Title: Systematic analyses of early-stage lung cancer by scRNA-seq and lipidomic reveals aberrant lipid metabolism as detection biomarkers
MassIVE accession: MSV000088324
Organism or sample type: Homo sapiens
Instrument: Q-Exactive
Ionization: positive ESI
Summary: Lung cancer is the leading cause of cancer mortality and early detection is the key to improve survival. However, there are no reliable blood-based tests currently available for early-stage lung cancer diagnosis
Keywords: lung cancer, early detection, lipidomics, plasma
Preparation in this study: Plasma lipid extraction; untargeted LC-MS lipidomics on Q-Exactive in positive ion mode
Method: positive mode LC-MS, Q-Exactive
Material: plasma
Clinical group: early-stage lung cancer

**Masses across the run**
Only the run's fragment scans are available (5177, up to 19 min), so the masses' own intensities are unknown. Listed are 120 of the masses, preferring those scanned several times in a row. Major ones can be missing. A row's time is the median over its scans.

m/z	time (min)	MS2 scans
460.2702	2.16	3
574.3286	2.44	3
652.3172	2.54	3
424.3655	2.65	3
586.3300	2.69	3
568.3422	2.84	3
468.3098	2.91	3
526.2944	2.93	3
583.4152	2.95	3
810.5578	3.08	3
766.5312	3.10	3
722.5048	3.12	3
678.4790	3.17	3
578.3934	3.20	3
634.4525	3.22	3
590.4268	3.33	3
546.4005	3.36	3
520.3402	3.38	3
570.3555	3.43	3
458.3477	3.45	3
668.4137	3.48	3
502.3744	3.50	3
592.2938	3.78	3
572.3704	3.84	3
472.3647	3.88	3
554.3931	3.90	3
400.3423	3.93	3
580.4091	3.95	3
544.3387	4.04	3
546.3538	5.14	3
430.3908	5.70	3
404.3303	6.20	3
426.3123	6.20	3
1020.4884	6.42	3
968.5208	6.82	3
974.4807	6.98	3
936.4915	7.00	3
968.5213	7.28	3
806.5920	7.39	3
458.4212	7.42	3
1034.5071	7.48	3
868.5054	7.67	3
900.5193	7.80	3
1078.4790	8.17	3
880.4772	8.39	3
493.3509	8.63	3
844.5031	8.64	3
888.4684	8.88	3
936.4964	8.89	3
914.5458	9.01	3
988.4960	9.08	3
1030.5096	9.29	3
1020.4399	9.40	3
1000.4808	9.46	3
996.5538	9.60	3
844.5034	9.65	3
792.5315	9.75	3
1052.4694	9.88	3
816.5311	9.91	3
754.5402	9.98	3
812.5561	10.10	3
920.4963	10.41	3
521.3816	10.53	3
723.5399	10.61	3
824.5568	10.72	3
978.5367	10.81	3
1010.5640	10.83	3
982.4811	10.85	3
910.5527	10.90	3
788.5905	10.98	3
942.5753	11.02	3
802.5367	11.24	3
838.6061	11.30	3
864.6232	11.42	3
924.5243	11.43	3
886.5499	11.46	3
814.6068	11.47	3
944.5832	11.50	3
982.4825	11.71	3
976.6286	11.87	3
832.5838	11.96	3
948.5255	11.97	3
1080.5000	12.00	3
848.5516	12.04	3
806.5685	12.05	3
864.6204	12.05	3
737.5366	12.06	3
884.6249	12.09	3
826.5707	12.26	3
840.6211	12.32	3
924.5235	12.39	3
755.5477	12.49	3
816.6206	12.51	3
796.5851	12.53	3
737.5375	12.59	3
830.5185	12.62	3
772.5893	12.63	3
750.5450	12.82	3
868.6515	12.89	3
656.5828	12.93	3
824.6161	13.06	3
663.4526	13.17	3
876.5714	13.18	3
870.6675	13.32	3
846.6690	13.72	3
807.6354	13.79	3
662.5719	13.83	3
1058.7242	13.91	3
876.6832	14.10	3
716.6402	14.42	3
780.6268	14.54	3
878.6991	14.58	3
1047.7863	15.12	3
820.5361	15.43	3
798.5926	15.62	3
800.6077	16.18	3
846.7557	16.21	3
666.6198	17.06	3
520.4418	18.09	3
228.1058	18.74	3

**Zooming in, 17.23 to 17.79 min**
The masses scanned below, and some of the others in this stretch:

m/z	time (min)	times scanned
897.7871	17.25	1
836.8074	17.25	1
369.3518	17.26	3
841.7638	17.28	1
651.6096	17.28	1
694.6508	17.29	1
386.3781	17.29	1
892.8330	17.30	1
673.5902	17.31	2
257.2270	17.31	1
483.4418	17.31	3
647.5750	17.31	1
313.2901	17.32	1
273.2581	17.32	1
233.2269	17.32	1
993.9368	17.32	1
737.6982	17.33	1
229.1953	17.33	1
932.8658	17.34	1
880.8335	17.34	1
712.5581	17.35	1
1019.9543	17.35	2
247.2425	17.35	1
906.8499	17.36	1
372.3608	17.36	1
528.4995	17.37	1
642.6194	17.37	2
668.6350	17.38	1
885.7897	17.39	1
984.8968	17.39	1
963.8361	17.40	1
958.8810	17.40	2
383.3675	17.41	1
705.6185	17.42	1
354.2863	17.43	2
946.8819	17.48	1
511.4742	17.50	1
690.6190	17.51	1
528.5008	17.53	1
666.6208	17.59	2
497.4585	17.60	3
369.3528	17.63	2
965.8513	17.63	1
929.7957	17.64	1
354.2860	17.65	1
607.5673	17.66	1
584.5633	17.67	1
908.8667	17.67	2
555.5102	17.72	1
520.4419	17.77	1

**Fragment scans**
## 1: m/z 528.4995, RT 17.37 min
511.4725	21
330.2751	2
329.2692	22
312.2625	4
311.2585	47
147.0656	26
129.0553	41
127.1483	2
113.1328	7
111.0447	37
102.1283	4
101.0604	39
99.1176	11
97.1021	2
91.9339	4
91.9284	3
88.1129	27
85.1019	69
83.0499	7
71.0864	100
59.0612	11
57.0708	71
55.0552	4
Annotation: Ion formula C32H66NO4+; adduct and structure open. Confidence 1.00. Likely class: Fatty Acyls.
Fragment ions:
- m/z 57.0708 C4H9+
- m/z 71.0864 C5H11+
- m/z 83.0499 C5H7O+
- m/z 85.1019 C6H13+
- m/z 99.1176 C7H15+
- m/z 101.0604 C5H9O2+
- m/z 111.0447 C6H7O2+
- m/z 113.1328 C8H17+
- m/z 129.0553 C6H9O3+
- m/z 147.0656 C6H11O4+
- m/z 329.2692 C19H37O4+
- m/z 511.4725 C32H63O4+ (loss of NH3)

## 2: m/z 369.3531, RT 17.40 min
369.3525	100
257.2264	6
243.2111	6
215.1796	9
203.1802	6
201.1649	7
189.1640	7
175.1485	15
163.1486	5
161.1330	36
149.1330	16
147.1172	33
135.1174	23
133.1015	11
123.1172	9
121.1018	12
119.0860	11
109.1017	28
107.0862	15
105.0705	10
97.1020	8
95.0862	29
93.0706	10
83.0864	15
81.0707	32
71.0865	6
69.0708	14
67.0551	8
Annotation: Ion formula C27H45+; adduct and structure open. Confidence 1.00. Likely class: Steroids and steroid derivatives. May be an in-source fragment.
Fragment ions:
- m/z 67.0551 C5H7+
- m/z 69.0708 C5H9+
- m/z 71.0865 C5H11+
- m/z 81.0707 C6H9+
- m/z 83.0864 C6H11+
- m/z 93.0706 C7H9+
- m/z 95.0862 C7H11+
- m/z 97.1020 C7H13+
- m/z 105.0705 C8H9+
- m/z 107.0862 C8H11+
- m/z 109.1017 C8H13+
- m/z 119.0860 C9H11+
- m/z 121.1018 C9H13+
- m/z 123.1172 C9H15+
- m/z 133.1015 C10H13+
- m/z 135.1174 C10H15+
- m/z 147.1172 C11H15+
- m/z 149.1330 C11H17+
- m/z 161.1330 C12H17+
- m/z 163.1486 C12H19+
- m/z 175.1485 C13H19+
- m/z 189.1640 C14H21+
- m/z 201.1649 C15H21+
- m/z 203.1802 C15H23+
- m/z 215.1796 C16H23+
- m/z 243.2111 C18H27+
- m/z 257.2264 C19H29+
- m/z 369.3525 C27H45+ (precursor)

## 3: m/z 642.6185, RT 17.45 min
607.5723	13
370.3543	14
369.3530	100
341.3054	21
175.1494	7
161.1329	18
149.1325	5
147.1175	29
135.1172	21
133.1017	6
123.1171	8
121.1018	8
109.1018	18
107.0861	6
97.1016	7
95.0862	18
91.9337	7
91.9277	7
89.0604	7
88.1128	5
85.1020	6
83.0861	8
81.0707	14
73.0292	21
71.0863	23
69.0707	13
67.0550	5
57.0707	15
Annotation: [M+NH4]+ of CE 16:0, C43H76O2 (rule-based lipid annotation).
Fragment ions:
- m/z 57.0707 C4H9+
- m/z 67.0550 C5H7+
- m/z 69.0707 C5H9+
- m/z 71.0863 C5H11+
- m/z 73.0292 C3H5O2+
- m/z 81.0707 C6H9+
- m/z 83.0861 C6H11+
- m/z 85.1020 C6H13+
- m/z 88.1128 C5H14N+
- m/z 95.0862 C7H11+
- m/z 97.1016 C7H13+
- m/z 107.0861 C8H11+
- m/z 109.1018 C8H13+
- m/z 121.1018 C9H13+
- m/z 123.1171 C9H15+
- m/z 133.1017 C10H13+
- m/z 135.1172 C10H15+
- m/z 147.1175 C11H15+
- m/z 149.1325 C11H17+
- m/z 161.1329 C12H17+
- m/z 175.1494 C13H19+
- m/z 369.3530 C27H45+

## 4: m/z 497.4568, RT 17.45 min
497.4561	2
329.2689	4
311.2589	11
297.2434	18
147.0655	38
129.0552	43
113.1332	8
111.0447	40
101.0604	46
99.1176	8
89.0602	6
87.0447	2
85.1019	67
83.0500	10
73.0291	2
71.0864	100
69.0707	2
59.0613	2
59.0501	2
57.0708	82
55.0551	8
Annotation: Ion formula C31H61O4+; adduct and structure open. Confidence 0.99. Likely class: Fatty Acyls.
Fragment ions:
- m/z 55.0551 C4H7+
- m/z 57.0708 C4H9+
- m/z 71.0864 C5H11+
- m/z 83.0500 C5H7O+
- m/z 85.1019 C6H13+
- m/z 99.1176 C7H15+
- m/z 101.0604 C5H9O2+
- m/z 111.0447 C6H7O2+
- m/z 113.1332 C8H17+
- m/z 129.0552 C6H9O3+
- m/z 147.0655 C6H11O4+
- m/z 297.2434 C18H33O3+
- m/z 311.2589 C19H35O3+
- m/z 329.2689 C19H37O4+
- m/z 497.4561 C31H61O4+ (precursor)

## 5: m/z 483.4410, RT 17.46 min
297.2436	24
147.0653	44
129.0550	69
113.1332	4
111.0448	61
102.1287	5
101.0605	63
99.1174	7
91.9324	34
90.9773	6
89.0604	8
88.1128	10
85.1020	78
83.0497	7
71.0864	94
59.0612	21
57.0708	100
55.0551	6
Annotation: Ion C30H59O4+, likely [M+H]+ of C30H58O4; structure open. Confidence 0.98. Likely class: Fatty Acyls.
Fragment ions:
- m/z 55.0551 C4H7+
- m/z 57.0708 C4H9+
- m/z 71.0864 C5H11+
- m/z 83.0497 C5H7O+
- m/z 85.1020 C6H13+
- m/z 99.1174 C7H15+
- m/z 101.0605 C5H9O2+
- m/z 111.0448 C6H7O2+
- m/z 113.1332 C8H17+
- m/z 129.0550 C6H9O3+
- m/z 147.0653 C6H11O4+
- m/z 297.2436 C18H33O3+
Ranked candidates for C30H58O4 [M+H]+:
- bis(10-methylundecyl) hexanedioate, CC(C)CCCCCCCCCOC(=O)CCCCC(=O)OCCCCCCCCCC(C)C, p=24%
- didodecyl hexanedioate, CCCCCCCCCCCCOC(=O)CCCCC(=O)OCCCCCCCCCCCC, p=9%
- bis(2-ethyldecyl) hexanedioate, CCCCCCCCC(CC)COC(=O)CCCCC(=O)OCC(CC)CCCCCCCC, p=5%
- bis(2-butyloctyl) hexanedioate, CCCCCCC(CCCC)COC(=O)CCCCC(=O)OCC(CCCC)CCCCCC, p=4%
- something else, p=58%

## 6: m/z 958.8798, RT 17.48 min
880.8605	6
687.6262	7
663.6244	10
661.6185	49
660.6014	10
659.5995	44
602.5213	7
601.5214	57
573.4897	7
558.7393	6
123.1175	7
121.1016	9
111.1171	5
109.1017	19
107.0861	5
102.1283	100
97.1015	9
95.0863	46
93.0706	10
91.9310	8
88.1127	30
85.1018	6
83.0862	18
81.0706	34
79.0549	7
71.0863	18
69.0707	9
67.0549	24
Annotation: Ion formula C61H116NO6+; adduct and structure open. Confidence 0.99. Likely class: Glycerolipids.
Fragment ions:
- m/z 67.0549 C5H7+
- m/z 69.0707 C5H9+
- m/z 71.0863 C5H11+
- m/z 79.0549 C6H7+
- m/z 81.0706 C6H9+
- m/z 83.0862 C6H11+
- m/z 85.1018 C6H13+
- m/z 93.0706 C7H9+
- m/z 95.0863 C7H11+
- m/z 97.1015 C7H13+
- m/z 107.0861 C8H11+
- m/z 109.1017 C8H13+
- m/z 111.1171 C8H15+
- m/z 121.1016 C9H13+
- m/z 123.1175 C9H15+
- m/z 573.4897 C37H65O4+
- m/z 601.5214 C39H69O4+
- m/z 602.5213 C38H68NO4+
- m/z 659.5995 C43H79O4+
- m/z 661.6185 C43H81O4+
- m/z 880.8605 C59H110NO3+ (loss of C2H6O3)

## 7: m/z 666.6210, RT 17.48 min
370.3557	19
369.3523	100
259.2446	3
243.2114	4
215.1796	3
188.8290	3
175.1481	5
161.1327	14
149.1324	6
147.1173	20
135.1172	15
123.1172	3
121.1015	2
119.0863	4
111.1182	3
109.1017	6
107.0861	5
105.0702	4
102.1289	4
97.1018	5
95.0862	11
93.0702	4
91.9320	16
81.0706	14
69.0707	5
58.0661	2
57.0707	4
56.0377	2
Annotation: Lipid: CE 18:2 (C45H76O2, [M+NH4]+).
Fragment ions:
- m/z 69.0707 C5H9+
- m/z 81.0706 C6H9+
- m/z 95.0862 C7H11+
- m/z 97.1018 C7H13+
- m/z 102.1289 C6H16N+
- m/z 105.0702 C8H9+
- m/z 107.0861 C8H11+
- m/z 109.1017 C8H13+
- m/z 135.1172 C10H15+
- m/z 147.1173 C11H15+
- m/z 149.1324 C11H17+
- m/z 161.1327 C12H17+
- m/z 175.1481 C13H19+
- m/z 243.2114 C18H27+
- m/z 369.3523 C27H45+

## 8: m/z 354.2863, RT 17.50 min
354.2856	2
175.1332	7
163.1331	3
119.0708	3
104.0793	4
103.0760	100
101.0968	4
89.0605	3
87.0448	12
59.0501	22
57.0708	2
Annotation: Ion C17H40NO6+, likely [M+NH4]+ of C17H36O6; structure open. Confidence 0.95. Likely class: Organooxygen compounds.
Fragment ions:
- m/z 59.0501 C3H7O+
- m/z 87.0448 C4H7O2+
- m/z 103.0760 C5H11O2+
- m/z 175.1332 C9H19O3+
- m/z 354.2856 C17H40NO6+ (precursor)
Ranked candidates for C17H36O6 [M+NH4]+:
- CCCCOCCOCCOCOCCOCCOCCCC, p=42%
- something else, p=58%

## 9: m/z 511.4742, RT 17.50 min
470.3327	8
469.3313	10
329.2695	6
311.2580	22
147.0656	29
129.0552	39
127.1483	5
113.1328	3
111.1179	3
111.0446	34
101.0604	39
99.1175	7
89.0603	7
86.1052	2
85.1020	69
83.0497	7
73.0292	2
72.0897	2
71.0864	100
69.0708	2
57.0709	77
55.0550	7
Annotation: Ion formula C32H63O4+; adduct and structure open. Confidence 0.99. Likely class: Fatty Acyls.
Fragment ions:
- m/z 55.0550 C4H7+
- m/z 57.0709 C4H9+
- m/z 71.0864 C5H11+
- m/z 83.0497 C5H7O+
- m/z 85.1020 C6H13+
- m/z 99.1175 C7H15+
- m/z 101.0604 C5H9O2+
- m/z 111.0446 C6H7O2+
- m/z 127.1483 C9H19+
- m/z 129.0552 C6H9O3+
- m/z 147.0656 C6H11O4+
- m/z 311.2580 C19H35O3+
- m/z 329.2695 C19H37O4+

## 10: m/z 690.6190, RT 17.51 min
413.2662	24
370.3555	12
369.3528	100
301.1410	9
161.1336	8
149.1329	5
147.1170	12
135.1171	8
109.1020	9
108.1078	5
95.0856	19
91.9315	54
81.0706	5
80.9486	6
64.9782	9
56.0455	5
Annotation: Fragments are those of a cholesteryl ester. Mass fits CE 20:4, C47H76O2, as [M+NH4]+.
Fragment ions:
- m/z 81.0706 C6H9+
- m/z 95.0856 C7H11+
- m/z 109.1020 C8H13+
- m/z 135.1171 C10H15+
- m/z 147.1170 C11H15+
- m/z 149.1329 C11H17+
- m/z 161.1336 C12H17+
- m/z 369.3528 C27H45+

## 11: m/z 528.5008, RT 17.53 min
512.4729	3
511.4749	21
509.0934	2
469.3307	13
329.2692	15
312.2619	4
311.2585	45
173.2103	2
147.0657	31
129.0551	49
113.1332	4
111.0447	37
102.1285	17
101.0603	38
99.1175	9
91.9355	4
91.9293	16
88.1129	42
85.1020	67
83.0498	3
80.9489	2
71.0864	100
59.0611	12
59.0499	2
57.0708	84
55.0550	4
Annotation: Ion formula C32H66NO4+; adduct and structure open. Confidence 1.00. Likely class: Fatty Acyls.
Fragment ions:
- m/z 55.0550 C4H7+
- m/z 57.0708 C4H9+
- m/z 71.0864 C5H11+
- m/z 85.1020 C6H13+
- m/z 99.1175 C7H15+
- m/z 101.0603 C5H9O2+
- m/z 111.0447 C6H7O2+
- m/z 113.1332 C8H17+
- m/z 129.0551 C6H9O3+
- m/z 147.0657 C6H11O4+
- m/z 329.2692 C19H37O4+
- m/z 511.4749 C32H63O4+ (loss of NH3)

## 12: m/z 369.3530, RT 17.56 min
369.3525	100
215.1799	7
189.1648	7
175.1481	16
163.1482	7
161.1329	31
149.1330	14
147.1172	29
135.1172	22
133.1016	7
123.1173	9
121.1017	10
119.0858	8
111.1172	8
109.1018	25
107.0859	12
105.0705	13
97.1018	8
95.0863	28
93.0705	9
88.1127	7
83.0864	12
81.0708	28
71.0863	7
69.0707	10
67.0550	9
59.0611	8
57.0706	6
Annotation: Ion formula C27H45+; adduct and structure open. Confidence 1.00. Likely class: Steroids and steroid derivatives. May be an in-source fragment.
Fragment ions:
- m/z 57.0706 C4H9+
- m/z 67.0550 C5H7+
- m/z 69.0707 C5H9+
- m/z 71.0863 C5H11+
- m/z 81.0708 C6H9+
- m/z 83.0864 C6H11+
- m/z 93.0705 C7H9+
- m/z 95.0863 C7H11+
- m/z 97.1018 C7H13+
- m/z 105.0705 C8H9+
- m/z 107.0859 C8H11+
- m/z 109.1018 C8H13+
- m/z 111.1172 C8H15+
- m/z 119.0858 C9H11+
- m/z 121.1017 C9H13+
- m/z 123.1173 C9H15+
- m/z 133.1016 C10H13+
- m/z 135.1172 C10H15+
- m/z 147.1172 C11H15+
- m/z 149.1330 C11H17+
- m/z 161.1329 C12H17+
- m/z 163.1482 C12H19+
- m/z 175.1481 C13H19+
- m/z 189.1648 C14H21+
- m/z 215.1799 C16H23+
- m/z 369.3525 C27H45+ (precursor)

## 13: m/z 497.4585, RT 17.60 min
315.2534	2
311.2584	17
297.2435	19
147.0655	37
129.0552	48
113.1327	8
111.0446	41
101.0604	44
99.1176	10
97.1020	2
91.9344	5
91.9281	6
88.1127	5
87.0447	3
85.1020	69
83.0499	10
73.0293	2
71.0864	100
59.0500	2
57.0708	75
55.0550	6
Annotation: Ion formula C31H61O4+; adduct and structure open. Confidence 0.99. Likely class: Fatty Acyls.
Fragment ions:
- m/z 55.0550 C4H7+
- m/z 57.0708 C4H9+
- m/z 71.0864 C5H11+
- m/z 83.0499 C5H7O+
- m/z 85.1020 C6H13+
- m/z 99.1176 C7H15+
- m/z 101.0604 C5H9O2+
- m/z 111.0446 C6H7O2+
- m/z 113.1327 C8H17+
- m/z 129.0552 C6H9O3+
- m/z 147.0655 C6H11O4+
- m/z 297.2435 C18H33O3+
- m/z 311.2584 C19H35O3+

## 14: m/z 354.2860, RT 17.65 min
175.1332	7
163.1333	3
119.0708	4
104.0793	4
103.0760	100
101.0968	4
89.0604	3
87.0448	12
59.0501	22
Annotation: Ion C17H40NO6+, likely [M+NH4]+ of C17H36O6; structure open. Confidence 0.95. Likely class: Organooxygen compounds.
Fragment ions:
- m/z 59.0501 C3H7O+
- m/z 87.0448 C4H7O2+
- m/z 103.0760 C5H11O2+
- m/z 175.1332 C9H19O3+
Ranked candidates for C17H36O6 [M+NH4]+:
- CCCCOCCOCCOCOCCOCCOCCCC, p=42%
- something else, p=58%

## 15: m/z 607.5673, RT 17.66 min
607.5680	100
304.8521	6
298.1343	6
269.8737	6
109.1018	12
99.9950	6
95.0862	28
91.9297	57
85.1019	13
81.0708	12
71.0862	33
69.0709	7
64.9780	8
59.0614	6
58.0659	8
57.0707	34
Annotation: Best ion formula, uncertain: C39H75O4+. This scan alone may not settle the call. Confidence 0.88.
Fragment ions:
- m/z 57.0707 C4H9+
- m/z 69.0709 C5H9+
- m/z 71.0862 C5H11+
- m/z 81.0708 C6H9+
- m/z 85.1019 C6H13+
- m/z 95.0862 C7H11+
- m/z 109.1018 C8H13+
- m/z 607.5680 C39H75O4+ (precursor)

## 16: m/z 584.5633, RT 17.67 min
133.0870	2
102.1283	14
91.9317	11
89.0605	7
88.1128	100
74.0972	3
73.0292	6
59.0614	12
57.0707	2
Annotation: Tentative formulas, best first: C36H74NO4+, score 0.63. By mass alone: 102.1283 C6H16N+, 89.0605 C4H9O2+, 88.1128 C5H14N+, 73.0292 C3H5O2+.

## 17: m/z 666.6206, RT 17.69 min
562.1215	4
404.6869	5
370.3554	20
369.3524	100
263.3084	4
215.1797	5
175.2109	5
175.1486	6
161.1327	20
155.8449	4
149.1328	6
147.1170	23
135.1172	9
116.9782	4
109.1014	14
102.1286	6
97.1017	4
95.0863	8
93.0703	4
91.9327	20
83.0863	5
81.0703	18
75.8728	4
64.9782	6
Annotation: cholesteryl ester; CE 18:2; C45H76O2; [M+NH4]+.
Fragment ions:
- m/z 81.0703 C6H9+
- m/z 83.0863 C6H11+
- m/z 95.0863 C7H11+
- m/z 102.1286 C6H16N+
- m/z 109.1014 C8H13+
- m/z 135.1172 C10H15+
- m/z 147.1170 C11H15+
- m/z 149.1328 C11H17+
- m/z 161.1327 C12H17+
- m/z 175.1486 C13H19+
- m/z 215.1797 C16H23+
- m/z 369.3524 C27H45+

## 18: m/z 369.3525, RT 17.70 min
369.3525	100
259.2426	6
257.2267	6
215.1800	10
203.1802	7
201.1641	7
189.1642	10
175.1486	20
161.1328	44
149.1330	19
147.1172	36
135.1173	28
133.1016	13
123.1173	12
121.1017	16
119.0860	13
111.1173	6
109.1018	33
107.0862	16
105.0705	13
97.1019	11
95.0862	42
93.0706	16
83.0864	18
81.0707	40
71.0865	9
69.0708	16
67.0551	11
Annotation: Ion formula C27H45+; adduct and structure open. Confidence 1.00. Likely class: Steroids and steroid derivatives. May be an in-source fragment.
Fragment ions:
- m/z 67.0551 C5H7+
- m/z 69.0708 C5H9+
- m/z 71.0865 C5H11+
- m/z 81.0707 C6H9+
- m/z 83.0864 C6H11+
- m/z 93.0706 C7H9+
- m/z 95.0862 C7H11+
- m/z 97.1019 C7H13+
- m/z 105.0705 C8H9+
- m/z 107.0862 C8H11+
- m/z 109.1018 C8H13+
- m/z 111.1173 C8H15+
- m/z 119.0860 C9H11+
- m/z 121.1017 C9H13+
- m/z 123.1173 C9H15+
- m/z 133.1016 C10H13+
- m/z 135.1173 C10H15+
- m/z 147.1172 C11H15+
- m/z 149.1330 C11H17+
- m/z 161.1328 C12H17+
- m/z 175.1486 C13H19+
- m/z 189.1642 C14H21+
- m/z 201.1641 C15H21+
- m/z 203.1802 C15H23+
- m/z 215.1800 C16H23+
- m/z 257.2267 C19H29+
- m/z 259.2426 C19H31+
- m/z 369.3525 C27H45+ (precursor)

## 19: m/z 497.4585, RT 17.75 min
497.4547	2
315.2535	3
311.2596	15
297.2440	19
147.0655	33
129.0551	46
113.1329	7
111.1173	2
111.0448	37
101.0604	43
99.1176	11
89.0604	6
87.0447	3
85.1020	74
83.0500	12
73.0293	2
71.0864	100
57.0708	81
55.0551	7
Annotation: Ion formula C31H61O4+; adduct and structure open. Confidence 0.99. Likely class: Fatty Acyls.
Fragment ions:
- m/z 55.0551 C4H7+
- m/z 57.0708 C4H9+
- m/z 71.0864 C5H11+
- m/z 83.0500 C5H7O+
- m/z 85.1020 C6H13+
- m/z 99.1176 C7H15+
- m/z 101.0604 C5H9O2+
- m/z 111.0448 C6H7O2+
- m/z 113.1329 C8H17+
- m/z 129.0551 C6H9O3+
- m/z 147.0655 C6H11O4+
- m/z 297.2440 C18H33O3+
- m/z 311.2596 C19H35O3+
- m/z 497.4547 C31H61O4+ (precursor)

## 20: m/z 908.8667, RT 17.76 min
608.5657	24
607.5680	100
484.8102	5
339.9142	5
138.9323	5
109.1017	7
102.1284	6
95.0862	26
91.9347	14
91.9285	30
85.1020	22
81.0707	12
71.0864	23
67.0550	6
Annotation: Ion formula C57H114NO6+; adduct and structure open. Confidence 1.00. Likely class: Glycerolipids.
Fragment ions:
- m/z 67.0550 C5H7+
- m/z 71.0864 C5H11+
- m/z 81.0707 C6H9+
- m/z 85.1020 C6H13+
- m/z 95.0862 C7H11+
- m/z 109.1017 C8H13+
- m/z 607.5680 C39H75O4+
- m/z 608.5657 C38H74NO4+

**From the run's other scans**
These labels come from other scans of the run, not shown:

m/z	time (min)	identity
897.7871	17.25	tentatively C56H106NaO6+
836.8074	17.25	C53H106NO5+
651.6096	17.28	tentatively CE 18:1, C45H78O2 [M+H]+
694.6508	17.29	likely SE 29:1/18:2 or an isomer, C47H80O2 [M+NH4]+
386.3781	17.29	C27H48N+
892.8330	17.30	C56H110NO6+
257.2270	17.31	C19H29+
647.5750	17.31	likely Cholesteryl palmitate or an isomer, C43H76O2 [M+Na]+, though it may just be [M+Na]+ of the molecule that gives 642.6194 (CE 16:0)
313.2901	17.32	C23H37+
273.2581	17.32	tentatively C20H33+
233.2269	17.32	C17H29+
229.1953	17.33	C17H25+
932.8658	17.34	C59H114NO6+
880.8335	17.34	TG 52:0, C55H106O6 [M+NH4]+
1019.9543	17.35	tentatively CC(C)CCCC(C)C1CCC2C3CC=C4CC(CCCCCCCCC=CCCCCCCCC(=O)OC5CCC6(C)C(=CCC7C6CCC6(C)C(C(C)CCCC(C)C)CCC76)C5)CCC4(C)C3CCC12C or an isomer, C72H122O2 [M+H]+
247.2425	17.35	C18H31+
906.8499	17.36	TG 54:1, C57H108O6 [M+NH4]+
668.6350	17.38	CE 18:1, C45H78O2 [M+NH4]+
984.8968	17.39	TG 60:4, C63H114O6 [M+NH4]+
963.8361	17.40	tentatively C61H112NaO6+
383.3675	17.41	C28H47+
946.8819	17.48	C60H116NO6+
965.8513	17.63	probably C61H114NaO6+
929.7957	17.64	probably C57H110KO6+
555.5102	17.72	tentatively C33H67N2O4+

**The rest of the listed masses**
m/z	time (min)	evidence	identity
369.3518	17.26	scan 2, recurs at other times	C27H45+ (perhaps background, or a peak's tail)
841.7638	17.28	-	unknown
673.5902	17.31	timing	probably [M+Na]+ of the molecule that gives 668.6350 (CE 18:1)
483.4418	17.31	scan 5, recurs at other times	probably C30H58O4 [M+H]+ (perhaps background, or a peak's tail)
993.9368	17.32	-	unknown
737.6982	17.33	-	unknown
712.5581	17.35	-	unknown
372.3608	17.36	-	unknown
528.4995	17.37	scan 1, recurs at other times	C32H66NO4+ (perhaps background, or a peak's tail)
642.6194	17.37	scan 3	CE 16:0, C43H76O2 [M+NH4]+
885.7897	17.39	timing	probably [M+Na]+ of the molecule that gives 880.8335 (TG 52:0)
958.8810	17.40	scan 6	C61H116NO6+
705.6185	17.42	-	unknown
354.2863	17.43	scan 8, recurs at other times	probably C17H36O6 [M+NH4]+ (perhaps background, or a peak's tail)
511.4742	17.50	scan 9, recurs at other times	C32H63O4+ (perhaps background, or a peak's tail)
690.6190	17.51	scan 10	CE 20:4, C47H76O2 [M+NH4]+
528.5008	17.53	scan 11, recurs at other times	C32H66NO4+ (perhaps background, or a peak's tail)
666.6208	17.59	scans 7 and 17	CE 18:2, C45H76O2 [M+NH4]+
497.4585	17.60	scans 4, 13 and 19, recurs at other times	C31H61O4+ (perhaps background, or a peak's tail)
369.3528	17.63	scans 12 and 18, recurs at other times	C27H45+ (perhaps background, or a peak's tail)
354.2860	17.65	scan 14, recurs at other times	probably C17H36O6 [M+NH4]+ (perhaps background, or a peak's tail)
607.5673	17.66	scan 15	tentatively C39H75O4+
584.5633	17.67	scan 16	unknown
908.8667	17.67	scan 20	C57H114NO6+
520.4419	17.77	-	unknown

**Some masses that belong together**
- At 17.34 min, 2 masses probably come from one molecule, TG 52:0 (C55H106O6): 880.8335 [M+NH4]+ and 885.7897 [M+Na]+.
- At 17.38 min, 2 masses probably come from one molecule, CE 18:1 (C45H78O2): 668.6350 [M+NH4]+ and 673.5902 [M+Na]+.